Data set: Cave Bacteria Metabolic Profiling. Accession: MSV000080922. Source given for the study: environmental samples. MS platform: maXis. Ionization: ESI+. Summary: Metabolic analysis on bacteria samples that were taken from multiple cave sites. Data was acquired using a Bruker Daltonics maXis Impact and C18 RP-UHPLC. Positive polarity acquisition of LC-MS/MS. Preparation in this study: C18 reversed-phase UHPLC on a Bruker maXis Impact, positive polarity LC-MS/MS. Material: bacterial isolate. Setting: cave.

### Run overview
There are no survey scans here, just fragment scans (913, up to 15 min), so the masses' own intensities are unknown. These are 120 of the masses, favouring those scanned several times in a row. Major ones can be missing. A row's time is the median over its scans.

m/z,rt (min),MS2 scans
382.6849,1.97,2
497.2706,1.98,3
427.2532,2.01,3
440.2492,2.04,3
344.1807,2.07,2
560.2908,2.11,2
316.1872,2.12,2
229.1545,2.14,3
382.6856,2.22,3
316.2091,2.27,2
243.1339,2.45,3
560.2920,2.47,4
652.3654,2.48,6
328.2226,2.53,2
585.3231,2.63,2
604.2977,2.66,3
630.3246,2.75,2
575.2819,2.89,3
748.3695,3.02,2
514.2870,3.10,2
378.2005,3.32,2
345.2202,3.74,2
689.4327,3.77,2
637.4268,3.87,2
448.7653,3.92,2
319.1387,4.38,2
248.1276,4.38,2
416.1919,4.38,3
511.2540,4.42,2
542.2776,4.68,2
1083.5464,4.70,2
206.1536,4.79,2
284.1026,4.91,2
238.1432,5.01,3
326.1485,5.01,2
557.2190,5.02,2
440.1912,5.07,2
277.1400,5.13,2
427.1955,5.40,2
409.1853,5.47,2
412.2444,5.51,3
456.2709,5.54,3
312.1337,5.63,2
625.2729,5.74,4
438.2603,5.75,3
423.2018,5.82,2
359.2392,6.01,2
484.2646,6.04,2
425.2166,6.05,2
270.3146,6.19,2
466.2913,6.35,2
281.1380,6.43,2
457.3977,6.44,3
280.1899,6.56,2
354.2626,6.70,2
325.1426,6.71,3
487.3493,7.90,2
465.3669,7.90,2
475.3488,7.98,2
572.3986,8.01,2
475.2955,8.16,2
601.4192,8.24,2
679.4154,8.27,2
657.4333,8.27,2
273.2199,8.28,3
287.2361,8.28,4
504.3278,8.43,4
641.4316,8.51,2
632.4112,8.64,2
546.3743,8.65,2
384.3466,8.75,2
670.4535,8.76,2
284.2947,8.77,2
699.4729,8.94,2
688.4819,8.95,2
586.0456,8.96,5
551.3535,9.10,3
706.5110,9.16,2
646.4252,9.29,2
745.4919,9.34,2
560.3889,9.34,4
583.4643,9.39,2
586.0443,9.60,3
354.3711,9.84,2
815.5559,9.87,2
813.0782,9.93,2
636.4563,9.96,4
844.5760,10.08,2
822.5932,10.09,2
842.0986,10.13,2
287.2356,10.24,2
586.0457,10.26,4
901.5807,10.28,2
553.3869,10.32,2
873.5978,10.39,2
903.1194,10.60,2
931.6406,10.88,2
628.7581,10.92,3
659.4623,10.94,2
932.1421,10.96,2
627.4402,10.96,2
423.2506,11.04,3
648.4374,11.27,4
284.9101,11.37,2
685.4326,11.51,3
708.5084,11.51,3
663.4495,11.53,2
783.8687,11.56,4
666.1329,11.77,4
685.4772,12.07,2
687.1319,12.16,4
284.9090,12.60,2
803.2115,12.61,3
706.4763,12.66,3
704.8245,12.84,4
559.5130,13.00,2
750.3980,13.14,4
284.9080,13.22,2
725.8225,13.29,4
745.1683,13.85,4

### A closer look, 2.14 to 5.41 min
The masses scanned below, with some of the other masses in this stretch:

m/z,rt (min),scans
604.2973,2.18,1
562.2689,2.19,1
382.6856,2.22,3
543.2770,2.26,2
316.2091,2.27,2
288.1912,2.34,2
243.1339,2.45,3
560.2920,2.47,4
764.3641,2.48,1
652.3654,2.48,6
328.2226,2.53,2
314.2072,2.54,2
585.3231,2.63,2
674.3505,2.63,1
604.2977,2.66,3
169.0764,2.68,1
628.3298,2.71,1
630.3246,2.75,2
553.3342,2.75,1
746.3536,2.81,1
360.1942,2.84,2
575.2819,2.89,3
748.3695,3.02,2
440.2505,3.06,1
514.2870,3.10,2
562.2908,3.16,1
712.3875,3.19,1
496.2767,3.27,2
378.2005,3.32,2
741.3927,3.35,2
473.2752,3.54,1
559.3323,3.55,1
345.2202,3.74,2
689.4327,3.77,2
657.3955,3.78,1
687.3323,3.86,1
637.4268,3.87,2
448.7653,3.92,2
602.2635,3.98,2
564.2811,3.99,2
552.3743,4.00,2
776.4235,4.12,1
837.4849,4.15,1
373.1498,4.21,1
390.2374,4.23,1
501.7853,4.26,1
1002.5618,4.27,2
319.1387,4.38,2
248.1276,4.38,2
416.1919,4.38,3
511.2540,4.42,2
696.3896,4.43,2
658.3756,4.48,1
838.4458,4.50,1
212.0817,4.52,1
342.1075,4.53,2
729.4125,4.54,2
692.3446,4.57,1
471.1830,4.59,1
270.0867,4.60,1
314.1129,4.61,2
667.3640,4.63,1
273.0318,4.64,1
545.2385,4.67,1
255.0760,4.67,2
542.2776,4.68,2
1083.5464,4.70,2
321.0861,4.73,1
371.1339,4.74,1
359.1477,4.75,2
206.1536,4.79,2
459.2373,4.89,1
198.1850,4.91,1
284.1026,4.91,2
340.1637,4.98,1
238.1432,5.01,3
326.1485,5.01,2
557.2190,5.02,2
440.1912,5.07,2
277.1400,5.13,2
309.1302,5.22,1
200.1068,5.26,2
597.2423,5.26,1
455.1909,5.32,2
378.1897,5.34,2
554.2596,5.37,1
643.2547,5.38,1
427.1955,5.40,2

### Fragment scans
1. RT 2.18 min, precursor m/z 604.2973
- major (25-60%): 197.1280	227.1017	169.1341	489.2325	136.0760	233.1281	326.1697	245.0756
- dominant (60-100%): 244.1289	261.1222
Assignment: Likely beta-casochemotide-1, CC(C)C(NC(=O)C1CCCN1C(=O)C(N)Cc1ccc(O)cc1)C(=O)NC(CCC(=O)O)C(=O)N1CCCC1C(=O)O or a close isomer (C29H41N5O9, [M+H]+).
Peaks: 136.0760 C8H10NO+; 169.1341 C9H17N2O+; 197.1280 C10H17N2O2+; 227.1017 C10H15N2O4+; 233.1281 C13H17N2O2+; 244.1289 C10H18N3O4+; 489.2325 C24H33N4O7+

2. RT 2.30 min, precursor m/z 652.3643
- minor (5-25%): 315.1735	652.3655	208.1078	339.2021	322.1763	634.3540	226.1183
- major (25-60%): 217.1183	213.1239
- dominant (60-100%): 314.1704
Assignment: C30H50N7O9+; most likely C30H49N7O9 as [M+H]+. No structure assigned.
Peaks: 208.1078 C10H14N3O2+; 213.1239 C10H17N2O3+; 226.1183 C10H16N3O3+; 634.3540 C30H48N7O8+ loss of H2O; 652.3655 C30H50N7O9+ (precursor)
Chance of each structure for C30H49N7O9 [M+H]+: 0.13 CC(C)CC(NC(=O)C1CCCN1C(=O)C(N)CCC(N)=O)C(=O)N1CCCC1C(=O)N1CCCC1C(=O)NC(C(=O)O)C(C)O (in silico); 0.87 none of these

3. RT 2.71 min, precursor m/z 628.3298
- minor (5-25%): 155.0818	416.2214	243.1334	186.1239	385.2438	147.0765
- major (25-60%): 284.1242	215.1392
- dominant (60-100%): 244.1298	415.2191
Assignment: C27H46N7O10+; most likely C27H45N7O10 as [M+H]+. No structure assigned. This scan alone may not settle the call.
Peaks: 147.0765 C5H11N2O3+; 155.0818 C7H11N2O2+; 186.1239 C8H16N3O2+; 215.1392 C10H19N2O3+

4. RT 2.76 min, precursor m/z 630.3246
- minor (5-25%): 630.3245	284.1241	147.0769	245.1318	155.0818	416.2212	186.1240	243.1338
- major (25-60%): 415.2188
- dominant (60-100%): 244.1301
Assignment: C30H44N7O8+; most likely C30H43N7O8 as [M+H]+. No structure assigned. This scan alone may not settle the call.
Peaks: 147.0769 C5H11N2O3+; 155.0818 C7H11N2O2+; 186.1240 C8H16N3O2+; 630.3245 C30H44N7O8+ (precursor)
Chance of each structure for C30H43N7O8 [M+H]+: 0.17 NCCCCC(NC(=O)C1CCC(=O)N1)C(=O)NC(Cc1ccccc1)C(=O)N1CCCC1C(=O)NC(CCC(N)=O)C(=O)O (in silico); 0.83 none of these

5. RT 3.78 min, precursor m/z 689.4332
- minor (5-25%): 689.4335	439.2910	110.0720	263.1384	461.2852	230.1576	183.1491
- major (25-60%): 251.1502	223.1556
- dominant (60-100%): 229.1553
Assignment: C34H57N8O7+; most likely C34H56N8O7 as [M+H]+. No structure assigned.
Peaks: 110.0720 C5H8N3+; 183.1491 C10H19N2O+; 229.1553 C11H21N2O3+; 689.4335 C34H57N8O7+ (precursor)
Chance of each structure for C34H56N8O7 [M+H]+: 0.28 CC(C)CC(NC(=O)C1CCCN1C(=O)C(CC(C)C)NC(=O)C1CCCN1C(=O)C(CC(C)C)NC(=O)C(N)Cc1cnc[nH]1)C(=O)O; 0.72 none of these

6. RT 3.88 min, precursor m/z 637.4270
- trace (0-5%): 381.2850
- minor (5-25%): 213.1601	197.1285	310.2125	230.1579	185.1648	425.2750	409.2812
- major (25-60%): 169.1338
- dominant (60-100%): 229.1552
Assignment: C32H57N6O7+; most likely C32H56N6O7 as [M+H]+. No structure assigned.
Peaks: 169.1338 C9H17N2O+; 185.1648 C10H21N2O+; 197.1285 C10H17N2O2+; 213.1601 C11H21N2O2+; 229.1552 C11H21N2O3+; 310.2125 C16H28N3O3+

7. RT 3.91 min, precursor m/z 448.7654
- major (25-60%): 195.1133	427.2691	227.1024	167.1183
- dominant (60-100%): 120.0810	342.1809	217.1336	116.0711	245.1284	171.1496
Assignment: Small ions: 116.0711 C5H10NO2+.

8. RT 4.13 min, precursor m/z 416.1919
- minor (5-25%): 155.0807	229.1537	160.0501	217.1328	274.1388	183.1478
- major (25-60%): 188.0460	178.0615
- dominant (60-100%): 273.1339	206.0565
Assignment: C20H26N5O5+; most likely C20H25N5O5 as [M+H]+. No structure assigned.
Peaks: 155.0807 C7H11N2O2+; 160.0501 C8H6N3O+; 178.0615 C8H8N3O2+; 188.0460 C9H6N3O2+; 206.0565 C9H8N3O3+; 217.1328 C13H17N2O+; 229.1537 C11H21N2O3+; 273.1339 C14H17N4O2+

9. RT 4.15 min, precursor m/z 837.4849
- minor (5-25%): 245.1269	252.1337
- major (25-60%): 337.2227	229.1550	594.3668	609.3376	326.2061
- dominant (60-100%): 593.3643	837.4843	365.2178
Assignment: Tentative composition C43H65N8O9+. This ion alone may not settle the call.
Peaks: 229.1550 C11H21N2O3+; 252.1337 C12H18N3O3+; 837.4843 C43H65N8O9+ (precursor)

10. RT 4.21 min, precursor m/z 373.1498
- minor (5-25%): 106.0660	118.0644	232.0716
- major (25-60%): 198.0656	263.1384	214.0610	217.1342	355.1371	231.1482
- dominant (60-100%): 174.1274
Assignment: Tentative composition C18H21N4O5+.
Peaks: 106.0660 C7H8N+; 118.0644 C8H8N+; 174.1274 C12H16N+; 198.0656 C11H8N3O+; 214.0610 C11H8N3O2+; 217.1342 C13H17N2O+; 231.1482 C14H19N2O+; 232.0716 C11H10N3O3+; 263.1384 C14H19N2O3+; 355.1371 C18H19N4O4+ loss of H2O

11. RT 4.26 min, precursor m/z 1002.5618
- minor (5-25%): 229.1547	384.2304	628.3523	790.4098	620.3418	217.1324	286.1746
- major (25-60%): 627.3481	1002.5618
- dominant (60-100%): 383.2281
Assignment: C52H76N9O11+; most likely C52H75N9O11 as [M+H]+. No structure assigned.
Peaks: 217.1324 C13H17N2O+; 1002.5618 C52H76N9O11+ (precursor)

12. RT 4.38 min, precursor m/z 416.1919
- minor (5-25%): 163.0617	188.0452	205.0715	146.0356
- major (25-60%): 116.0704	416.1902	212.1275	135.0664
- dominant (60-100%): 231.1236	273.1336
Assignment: Small ions: 116.0704 C5H10NO2+. Tentative formulas, best first: C19H30NO9+, score 0.38.

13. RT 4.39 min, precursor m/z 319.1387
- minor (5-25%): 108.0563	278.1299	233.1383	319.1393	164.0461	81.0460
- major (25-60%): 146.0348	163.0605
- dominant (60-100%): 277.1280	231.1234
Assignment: C15H19N4O4+; most likely C15H18N4O4 as [M+H]+. No structure assigned. This scan alone may not settle the call.
Peaks: 81.0460 C4H5N2+; 108.0563 C5H6N3+; 146.0348 C7H4N3O+; 163.0605 C7H7N4O+; 164.0461 C7H6N3O2+; 231.1234 C12H15N4O+ loss of C3H4O3; 233.1383 C12H17N4O+ loss of C3H2O3; 277.1280 C13H17N4O3+ loss of C2H2O; 319.1393 C15H19N4O4+ (precursor)

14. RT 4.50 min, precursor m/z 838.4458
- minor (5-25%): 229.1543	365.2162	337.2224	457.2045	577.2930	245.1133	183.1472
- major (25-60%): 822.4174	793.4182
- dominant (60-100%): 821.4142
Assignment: Precursor loses NH3 to 821.4142.

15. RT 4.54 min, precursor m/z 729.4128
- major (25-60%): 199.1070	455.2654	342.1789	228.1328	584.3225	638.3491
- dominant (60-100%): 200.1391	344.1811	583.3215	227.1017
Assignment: Precursor loses C3H9NO2 to 638.3491.

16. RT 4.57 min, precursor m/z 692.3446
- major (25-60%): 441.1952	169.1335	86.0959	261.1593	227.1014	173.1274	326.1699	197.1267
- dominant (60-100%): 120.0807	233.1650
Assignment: Small ions: 86.0959 C5H12N+.

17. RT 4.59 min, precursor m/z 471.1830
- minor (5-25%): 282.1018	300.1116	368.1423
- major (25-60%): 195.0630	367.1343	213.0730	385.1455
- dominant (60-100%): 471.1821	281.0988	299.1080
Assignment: Likely CC(O)CC(=O)OC(C)CC(=O)OC(C)CC(=O)OC(C)CC(=O)OC(C)CC(=O)O (C20H32O11, [M+Na]+). Likely class: Carboxylic acids and derivatives.
Peaks: 195.0630 C8H12NaO4+; 213.0730 C8H14NaO5+; 299.1080 C12H20NaO7+; 367.1343 C16H24NaO8+; 471.1821 C20H32NaO11+ (precursor)
Chance of each structure for C20H32O11 [M+Na]+: 0.75 CC(O)CC(=O)OC(C)CC(=O)OC(C)CC(=O)OC(C)CC(=O)OC(C)CC(=O)O; 0.25 none of these

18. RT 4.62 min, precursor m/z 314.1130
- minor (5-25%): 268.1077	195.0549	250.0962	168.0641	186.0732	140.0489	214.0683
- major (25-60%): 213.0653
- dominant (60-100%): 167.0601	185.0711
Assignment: [M+H]+ of C16H15N3O4; best candidate, uncertain: CC(O)C(NC(=O)c1cc2c(cn1)[nH]c1ccccc12)C(=O)O.
Peaks: 140.0489 C10H6N+; 167.0601 C11H7N2+; 185.0711 C11H9N2O+; 195.0549 C12H7N2O+; 213.0653 C12H9N2O2+; 250.0962 C15H12N3O+ loss of CH2O2 + H2O; 268.1077 C15H14N3O2+ loss of CH2O2
Chance of each structure for C16H15N3O4 [M+H]+: 0.61 CC(O)C(NC(=O)c1cc2c(cn1)[nH]c1ccccc12)C(=O)O; 0.04 CC(O)C(NC(=O)c1nccc2c1[nH]c1ccccc12)C(=O)O (in silico); 0.35 none of these

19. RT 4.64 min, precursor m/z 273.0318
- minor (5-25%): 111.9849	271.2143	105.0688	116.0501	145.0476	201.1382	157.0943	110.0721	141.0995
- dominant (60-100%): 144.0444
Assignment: Tentative composition C13H9N2O3S+.
Peaks: 111.9849 C4H2NOS+; 116.0501 C8H6N+; 144.0444 C9H6NO+
Chance of each structure for C13H8N2O3S [M+H]+: 0.44 Indolokine A5, O=C(O)c1csc(C(=O)c2c[nH]c3ccccc23)n1; 0.08 1H-indole-3-carbonyl 1,3-thiazole-4-carboxylate, O=C(OC(=O)c1c[nH]c2ccccc12)c1cscn1; 0.48 none of these

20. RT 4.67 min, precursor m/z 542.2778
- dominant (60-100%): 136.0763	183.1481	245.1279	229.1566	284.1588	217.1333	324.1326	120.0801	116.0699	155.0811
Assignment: Small ions: 116.0699 C5H10NO2+.

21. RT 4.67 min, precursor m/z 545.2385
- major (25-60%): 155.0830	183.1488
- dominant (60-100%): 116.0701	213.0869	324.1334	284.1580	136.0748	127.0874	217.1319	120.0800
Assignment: Small ions: 116.0701 C5H10NO2+. Tentative formulas, best first: C33H34N2NaO4+, score 0.25.

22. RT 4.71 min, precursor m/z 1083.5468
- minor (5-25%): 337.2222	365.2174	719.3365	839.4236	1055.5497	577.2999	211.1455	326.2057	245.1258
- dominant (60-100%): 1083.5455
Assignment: Tentative composition C55H75N10O13+.
Peaks: 211.1455 C11H19N2O2+; 1083.5455 C55H75N10O13+ (precursor)

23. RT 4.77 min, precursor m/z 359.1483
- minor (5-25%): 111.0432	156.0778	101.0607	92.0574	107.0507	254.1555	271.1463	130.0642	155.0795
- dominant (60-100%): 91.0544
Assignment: C20H23O6+; most likely C20H22O6 as [M+H]+. No structure assigned. This scan alone may not settle the call.
Peaks: 91.0544 C7H7+; 101.0607 C5H9O2+; 107.0507 C7H7O+; 111.0432 C6H7O2+
Chance of each structure for C20H22O6 [M+H]+: 0.29 OCC1OC(c2ccccc2)OC2C(CO)OC(c3ccccc3)OC12; 0.22 OCC(O)C1OC(c2ccccc2)OC2COC(c3ccccc3)OC21; 0.03 OC1C(OCc2ccccc2)OC2COC(c3ccccc3)OC2C1O; 0.46 none of these

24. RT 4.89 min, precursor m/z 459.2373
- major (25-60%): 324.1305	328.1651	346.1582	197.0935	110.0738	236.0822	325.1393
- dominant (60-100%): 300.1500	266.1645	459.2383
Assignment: Unassigned.

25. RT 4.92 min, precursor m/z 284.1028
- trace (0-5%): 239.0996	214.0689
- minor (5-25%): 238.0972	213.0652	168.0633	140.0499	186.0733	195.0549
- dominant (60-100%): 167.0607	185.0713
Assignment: [M+H]+ of C15H13N3O3; best candidate, uncertain: 2-(9H-pyrido[3,4-b]indole-3-carbonylamino)propanoic acid, CC(NC(=O)c1cc2c(cn1)[nH]c1ccccc12)C(=O)O.
Peaks: 140.0499 C10H6N+; 167.0607 C11H7N2+; 185.0713 C11H9N2O+ loss of C4H5NO2; 195.0549 C12H7N2O+ loss of C3H7NO2; 213.0652 C12H9N2O2+ loss of C3H5NO; 238.0972 C14H12N3O+ loss of CH2O2
Chance of each structure for C15H13N3O3 [M+H]+: 0.51 2-(9H-pyrido[3,4-b]indole-3-carbonylamino)propanoic acid, CC(NC(=O)c1cc2c(cn1)[nH]c1ccccc12)C(=O)O; 0.08 CC(NC(=O)c1nccc2c1[nH]c1ccccc12)C(=O)O (in silico); 0.41 none of these

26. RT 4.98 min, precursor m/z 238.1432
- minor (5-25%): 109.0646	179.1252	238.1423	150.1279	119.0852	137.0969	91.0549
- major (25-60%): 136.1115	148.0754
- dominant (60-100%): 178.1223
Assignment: C13H20NO3+; most likely C13H19NO3 as [M+H]+. No structure assigned.
Peaks: 91.0549 C7H7+; 109.0646 C7H9O+; 119.0852 C9H11+; 136.1115 C9H14N+; 137.0969 C9H13O+; 148.0754 C9H10NO+ loss of C4H10O2; 150.1279 C10H16N+ loss of C3H4O3; 178.1223 C11H16NO+ loss of C2H4O2; 238.1423 C13H20NO3+ (precursor)

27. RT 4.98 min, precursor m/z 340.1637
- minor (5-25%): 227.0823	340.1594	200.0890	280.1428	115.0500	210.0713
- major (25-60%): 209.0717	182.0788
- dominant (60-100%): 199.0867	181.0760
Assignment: C19H22N3O3+; most likely C19H21N3O3 as [M+H]+. No structure assigned.
Peaks: 115.0500 C4H7N2O2+; 181.0760 C12H9N2+; 199.0867 C12H11N2O+; 209.0717 C13H9N2O+; 227.0823 C13H11N2O2+; 280.1428 C17H18N3O+ loss of C2H4O2

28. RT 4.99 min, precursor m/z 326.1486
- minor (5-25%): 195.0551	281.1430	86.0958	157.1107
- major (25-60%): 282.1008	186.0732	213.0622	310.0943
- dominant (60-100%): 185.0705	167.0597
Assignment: C18H20N3O3+; most likely C18H19N3O3 as [M+H]+. No structure assigned.
Peaks: 86.0958 C5H12N+; 167.0597 C11H7N2+; 185.0705 C11H9N2O+; 195.0551 C12H7N2O+

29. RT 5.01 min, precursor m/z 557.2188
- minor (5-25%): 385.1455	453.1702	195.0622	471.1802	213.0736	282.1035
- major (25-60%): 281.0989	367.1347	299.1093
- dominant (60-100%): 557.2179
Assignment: Likely CC(O)CC(=O)OC(C)CC(=O)OC(C)CC(=O)OC(C)CC(=O)OC(C)CC(=O)OC(C)CC(=O)O (C24H38O13, [M+Na]+). Likely class: Carboxylic acids and derivatives.
Peaks: 195.0622 C8H12NaO4+; 453.1702 C20H30NaO10+; 471.1802 C20H32NaO11+ loss of C4H6O2; 557.2179 C24H38NaO13+ (precursor)
Chance of each structure for C24H38O13 [M+Na]+: 0.77 CC(O)CC(=O)OC(C)CC(=O)OC(C)CC(=O)OC(C)CC(=O)OC(C)CC(=O)OC(C)CC(=O)O; 0.23 none of these

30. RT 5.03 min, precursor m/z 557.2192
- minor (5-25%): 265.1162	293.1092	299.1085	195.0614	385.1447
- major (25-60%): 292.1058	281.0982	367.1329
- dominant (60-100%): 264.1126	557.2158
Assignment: Likely CC(O)CC(=O)OC(C)CC(=O)OC(C)CC(=O)OC(C)CC(=O)OC(C)CC(=O)OC(C)CC(=O)O (C24H38O13, [M+Na]+). This scan alone may not settle the call.
Peaks: 195.0614 C8H12NaO4+; 367.1329 C16H24NaO8+; 385.1447 C16H26NaO9+; 557.2158 C24H38NaO13+ (precursor)
Chance of each structure for C24H38O13 [M+Na]+: 0.75 CC(O)CC(=O)OC(C)CC(=O)OC(C)CC(=O)OC(C)CC(=O)OC(C)CC(=O)OC(C)CC(=O)O; 0.25 none of these

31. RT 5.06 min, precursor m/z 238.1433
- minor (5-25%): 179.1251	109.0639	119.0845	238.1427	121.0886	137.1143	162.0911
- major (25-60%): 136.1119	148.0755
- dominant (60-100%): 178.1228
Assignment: C13H20NO3+; most likely C13H19NO3 as [M+H]+. No structure assigned.
Peaks: 109.0639 C7H9O+; 119.0845 C9H11+; 136.1119 C9H14N+; 148.0755 C9H10NO+ loss of C4H10O2; 162.0911 C10H12NO+ loss of C3H8O2; 178.1228 C11H16NO+ loss of C2H4O2; 238.1427 C13H20NO3+ (precursor)

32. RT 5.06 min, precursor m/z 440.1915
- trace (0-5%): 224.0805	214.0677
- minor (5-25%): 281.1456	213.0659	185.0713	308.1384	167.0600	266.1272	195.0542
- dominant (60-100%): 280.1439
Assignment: C22H26N5O5+; most likely C22H25N5O5 as [M+H]+. No structure assigned.
Peaks: 167.0600 C11H7N2+; 185.0713 C11H9N2O+; 195.0542 C12H7N2O+; 213.0659 C12H9N2O2+
Chance of each structure for C22H25N5O5 [M+H]+: 0.18 CC(C)CC(NC(=O)c1cc2c(cn1)[nH]c1ccccc12)C(=O)NC(CC(N)=O)C(=O)O (in silico); 0.82 none of these

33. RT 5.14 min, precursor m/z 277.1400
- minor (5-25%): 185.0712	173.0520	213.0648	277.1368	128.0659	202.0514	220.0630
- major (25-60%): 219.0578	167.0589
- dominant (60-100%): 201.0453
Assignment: Tentative composition C14H22NaO4+. This ion alone may not settle the call. Much of the strong signal is not assigned to this ion.

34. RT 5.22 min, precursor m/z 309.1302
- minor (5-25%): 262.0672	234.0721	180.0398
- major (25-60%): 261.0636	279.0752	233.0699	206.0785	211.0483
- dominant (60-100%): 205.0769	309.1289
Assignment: Not annotated.

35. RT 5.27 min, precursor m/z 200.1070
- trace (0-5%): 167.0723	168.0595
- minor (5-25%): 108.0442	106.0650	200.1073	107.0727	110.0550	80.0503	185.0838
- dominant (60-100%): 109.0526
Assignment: [M+H]+ of C13H13NO; a weak lead is 3-(4-methylanilino)phenol, Cc1ccc(Nc2cccc(O)c2)cc1 or something close to it.
Peaks: 80.0503 C5H6N+; 106.0650 C7H8N+ loss of C6H6O; 108.0442 C6H6NO+ loss of C7H8; 200.1073 C13H14NO+ (precursor)

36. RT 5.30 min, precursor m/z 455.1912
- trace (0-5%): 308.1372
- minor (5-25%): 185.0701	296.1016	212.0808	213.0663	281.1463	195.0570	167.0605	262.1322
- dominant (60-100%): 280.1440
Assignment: Tentative composition C23H27N4O6+.
Peaks: 167.0605 C11H7N2+; 185.0701 C11H9N2O+; 195.0570 C12H7N2O+; 212.0808 C12H10N3O+; 213.0663 C12H9N2O2+; 262.1322 C17H16N3+; 280.1440 C17H18N3O+; 296.1016 C16H14N3O3+

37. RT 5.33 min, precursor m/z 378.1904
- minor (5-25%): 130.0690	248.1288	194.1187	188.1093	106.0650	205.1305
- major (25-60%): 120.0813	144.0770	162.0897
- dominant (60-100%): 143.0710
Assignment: C20H28NO6+; most likely C20H27NO6 as [M+H]+. No structure assigned.
Peaks: 106.0650 C7H8N+; 120.0813 C8H10N+; 143.0710 C7H11O3+; 162.0897 C10H12NO+; 188.1093 C12H14NO+; 194.1187 C11H16NO2+; 248.1288 C14H18NO3+
Chance of each structure for C20H27NO6 [M+H]+: 0.37 C=C(C)C(=O)OCC(O)CN(CC(O)COC(=O)C(=C)C)c1ccccc1; 0.63 none of these

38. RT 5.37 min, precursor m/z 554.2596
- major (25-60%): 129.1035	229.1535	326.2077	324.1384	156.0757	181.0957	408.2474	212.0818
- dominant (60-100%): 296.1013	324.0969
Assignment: Unknown.

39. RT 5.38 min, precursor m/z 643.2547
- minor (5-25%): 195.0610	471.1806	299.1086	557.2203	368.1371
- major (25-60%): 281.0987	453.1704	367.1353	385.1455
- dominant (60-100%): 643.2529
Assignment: Likely CC(O)CC(=O)OC(C)CC(=O)OC(C)CC(=O)OC(C)CC(=O)OC(C)CC(=O)OC(C)CC(=O)OC(C)CC(=O)O (C28H44O15, [M+Na]+). Likely class: Carboxylic acids and derivatives.
Peaks: 195.0610 C8H12NaO4+; 453.1704 C20H30NaO10+; 471.1806 C20H32NaO11+; 643.2529 C28H44NaO15+ (precursor)
Chance of each structure for C28H44O15 [M+Na]+: 0.77 CC(O)CC(=O)OC(C)CC(=O)OC(C)CC(=O)OC(C)CC(=O)OC(C)CC(=O)OC(C)CC(=O)OC(C)CC(=O)O; 0.23 none of these

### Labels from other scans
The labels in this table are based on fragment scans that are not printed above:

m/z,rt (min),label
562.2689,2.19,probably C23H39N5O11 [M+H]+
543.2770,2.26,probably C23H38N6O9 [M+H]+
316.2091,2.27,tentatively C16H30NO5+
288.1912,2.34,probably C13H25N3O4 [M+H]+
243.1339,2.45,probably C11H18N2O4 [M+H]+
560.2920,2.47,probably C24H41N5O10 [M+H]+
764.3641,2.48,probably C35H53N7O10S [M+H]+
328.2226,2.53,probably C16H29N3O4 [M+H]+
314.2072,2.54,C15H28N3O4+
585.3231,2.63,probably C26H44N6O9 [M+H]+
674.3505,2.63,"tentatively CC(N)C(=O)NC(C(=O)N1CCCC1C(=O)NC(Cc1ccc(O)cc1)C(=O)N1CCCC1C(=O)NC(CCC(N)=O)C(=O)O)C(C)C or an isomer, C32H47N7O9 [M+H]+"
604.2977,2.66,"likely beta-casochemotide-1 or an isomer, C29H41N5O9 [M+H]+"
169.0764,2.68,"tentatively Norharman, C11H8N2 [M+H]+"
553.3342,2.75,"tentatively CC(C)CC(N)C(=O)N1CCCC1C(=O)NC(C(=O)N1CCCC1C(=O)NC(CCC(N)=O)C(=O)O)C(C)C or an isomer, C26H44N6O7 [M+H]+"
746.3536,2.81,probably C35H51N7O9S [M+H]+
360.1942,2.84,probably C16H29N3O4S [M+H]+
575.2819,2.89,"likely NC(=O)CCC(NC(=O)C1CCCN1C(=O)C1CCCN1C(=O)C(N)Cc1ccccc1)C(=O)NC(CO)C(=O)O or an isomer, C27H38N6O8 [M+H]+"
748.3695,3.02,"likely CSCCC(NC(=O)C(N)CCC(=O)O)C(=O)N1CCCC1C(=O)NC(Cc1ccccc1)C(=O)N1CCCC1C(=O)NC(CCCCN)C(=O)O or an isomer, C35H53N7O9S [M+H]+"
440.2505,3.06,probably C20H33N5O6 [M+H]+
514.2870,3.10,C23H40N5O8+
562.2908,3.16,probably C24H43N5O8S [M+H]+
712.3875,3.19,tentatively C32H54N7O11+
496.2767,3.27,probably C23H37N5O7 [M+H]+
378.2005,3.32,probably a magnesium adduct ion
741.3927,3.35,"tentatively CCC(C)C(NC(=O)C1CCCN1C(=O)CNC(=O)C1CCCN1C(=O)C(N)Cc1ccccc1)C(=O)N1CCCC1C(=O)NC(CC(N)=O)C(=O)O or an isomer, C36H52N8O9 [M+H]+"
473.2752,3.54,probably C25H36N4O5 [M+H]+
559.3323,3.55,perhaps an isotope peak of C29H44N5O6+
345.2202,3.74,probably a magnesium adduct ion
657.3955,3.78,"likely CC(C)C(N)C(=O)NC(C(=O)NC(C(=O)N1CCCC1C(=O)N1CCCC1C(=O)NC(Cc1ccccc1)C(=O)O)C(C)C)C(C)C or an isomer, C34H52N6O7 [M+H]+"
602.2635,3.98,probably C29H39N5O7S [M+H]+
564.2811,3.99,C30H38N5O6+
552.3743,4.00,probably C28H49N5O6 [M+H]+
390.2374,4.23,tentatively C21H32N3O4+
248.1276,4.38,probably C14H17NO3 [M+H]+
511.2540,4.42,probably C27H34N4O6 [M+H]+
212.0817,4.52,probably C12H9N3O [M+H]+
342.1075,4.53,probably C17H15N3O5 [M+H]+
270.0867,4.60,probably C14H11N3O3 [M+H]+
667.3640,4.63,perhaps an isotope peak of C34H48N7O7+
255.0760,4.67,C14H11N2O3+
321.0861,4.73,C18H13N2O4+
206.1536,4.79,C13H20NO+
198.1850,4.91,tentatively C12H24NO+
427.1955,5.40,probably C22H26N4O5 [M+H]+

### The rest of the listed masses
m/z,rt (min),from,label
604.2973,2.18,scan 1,"likely beta-casochemotide-1 or an isomer, C29H41N5O9 [M+H]+"
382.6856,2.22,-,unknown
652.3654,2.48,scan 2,probably C30H49N7O9 [M+H]+
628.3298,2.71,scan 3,probably C27H45N7O10 [M+H]+
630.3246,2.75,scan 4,probably C30H43N7O8 [M+H]+
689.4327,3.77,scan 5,probably C34H56N8O7 [M+H]+
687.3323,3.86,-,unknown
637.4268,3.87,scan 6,probably C32H56N6O7 [M+H]+
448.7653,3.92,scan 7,unknown
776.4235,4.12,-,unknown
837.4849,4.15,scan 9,tentatively C43H65N8O9+
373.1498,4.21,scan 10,tentatively C18H21N4O5+
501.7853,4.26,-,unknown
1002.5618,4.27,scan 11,probably C52H75N9O11 [M+H]+
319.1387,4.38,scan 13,probably C15H18N4O4 [M+H]+
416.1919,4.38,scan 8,probably C20H25N5O5 [M+H]+
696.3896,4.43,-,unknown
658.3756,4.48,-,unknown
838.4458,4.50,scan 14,unknown
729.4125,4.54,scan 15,unknown
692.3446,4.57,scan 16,unknown
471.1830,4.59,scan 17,"likely CC(O)CC(=O)OC(C)CC(=O)OC(C)CC(=O)OC(C)CC(=O)OC(C)CC(=O)O, C20H32O11 [M+Na]+"
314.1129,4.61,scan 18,"tentatively CC(O)C(NC(=O)c1cc2c(cn1)[nH]c1ccccc12)C(=O)O, C16H15N3O4 [M+H]+"
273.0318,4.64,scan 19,tentatively C13H9N2O3S+
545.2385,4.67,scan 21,unknown
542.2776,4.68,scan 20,unknown
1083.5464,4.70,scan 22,tentatively C55H75N10O13+
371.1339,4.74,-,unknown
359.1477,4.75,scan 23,probably C20H22O6 [M+H]+
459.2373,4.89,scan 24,unknown
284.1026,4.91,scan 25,"tentatively 2-(9H-pyrido[3,4-b]indole-3-carbonylamino)propanoic acid, C15H13N3O3 [M+H]+"
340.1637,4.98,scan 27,probably C19H21N3O3 [M+H]+
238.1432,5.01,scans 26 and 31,probably C13H19NO3 [M+H]+
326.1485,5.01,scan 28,probably C18H19N3O3 [M+H]+
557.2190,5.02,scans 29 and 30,"likely CC(O)CC(=O)OC(C)CC(=O)OC(C)CC(=O)OC(C)CC(=O)OC(C)CC(=O)OC(C)CC(=O)O, C24H38O13 [M+Na]+, usually a lab contaminant"
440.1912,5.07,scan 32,probably C22H25N5O5 [M+H]+
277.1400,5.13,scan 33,tentatively C14H22NaO4+ (the spectrum may be mixed)
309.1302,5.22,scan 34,unknown
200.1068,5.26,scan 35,"tentatively 3-(4-methylanilino)phenol or an isomer, C13H13NO [M+H]+"
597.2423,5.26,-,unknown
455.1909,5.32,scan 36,tentatively C23H27N4O6+
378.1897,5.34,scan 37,probably C20H27NO6 [M+H]+
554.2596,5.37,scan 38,unknown
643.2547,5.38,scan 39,"likely CC(O)CC(=O)OC(C)CC(=O)OC(C)CC(=O)OC(C)CC(=O)OC(C)CC(=O)OC(C)CC(=O)OC(C)CC(=O)O, C28H44O15 [M+Na]+, usually a lab contaminant"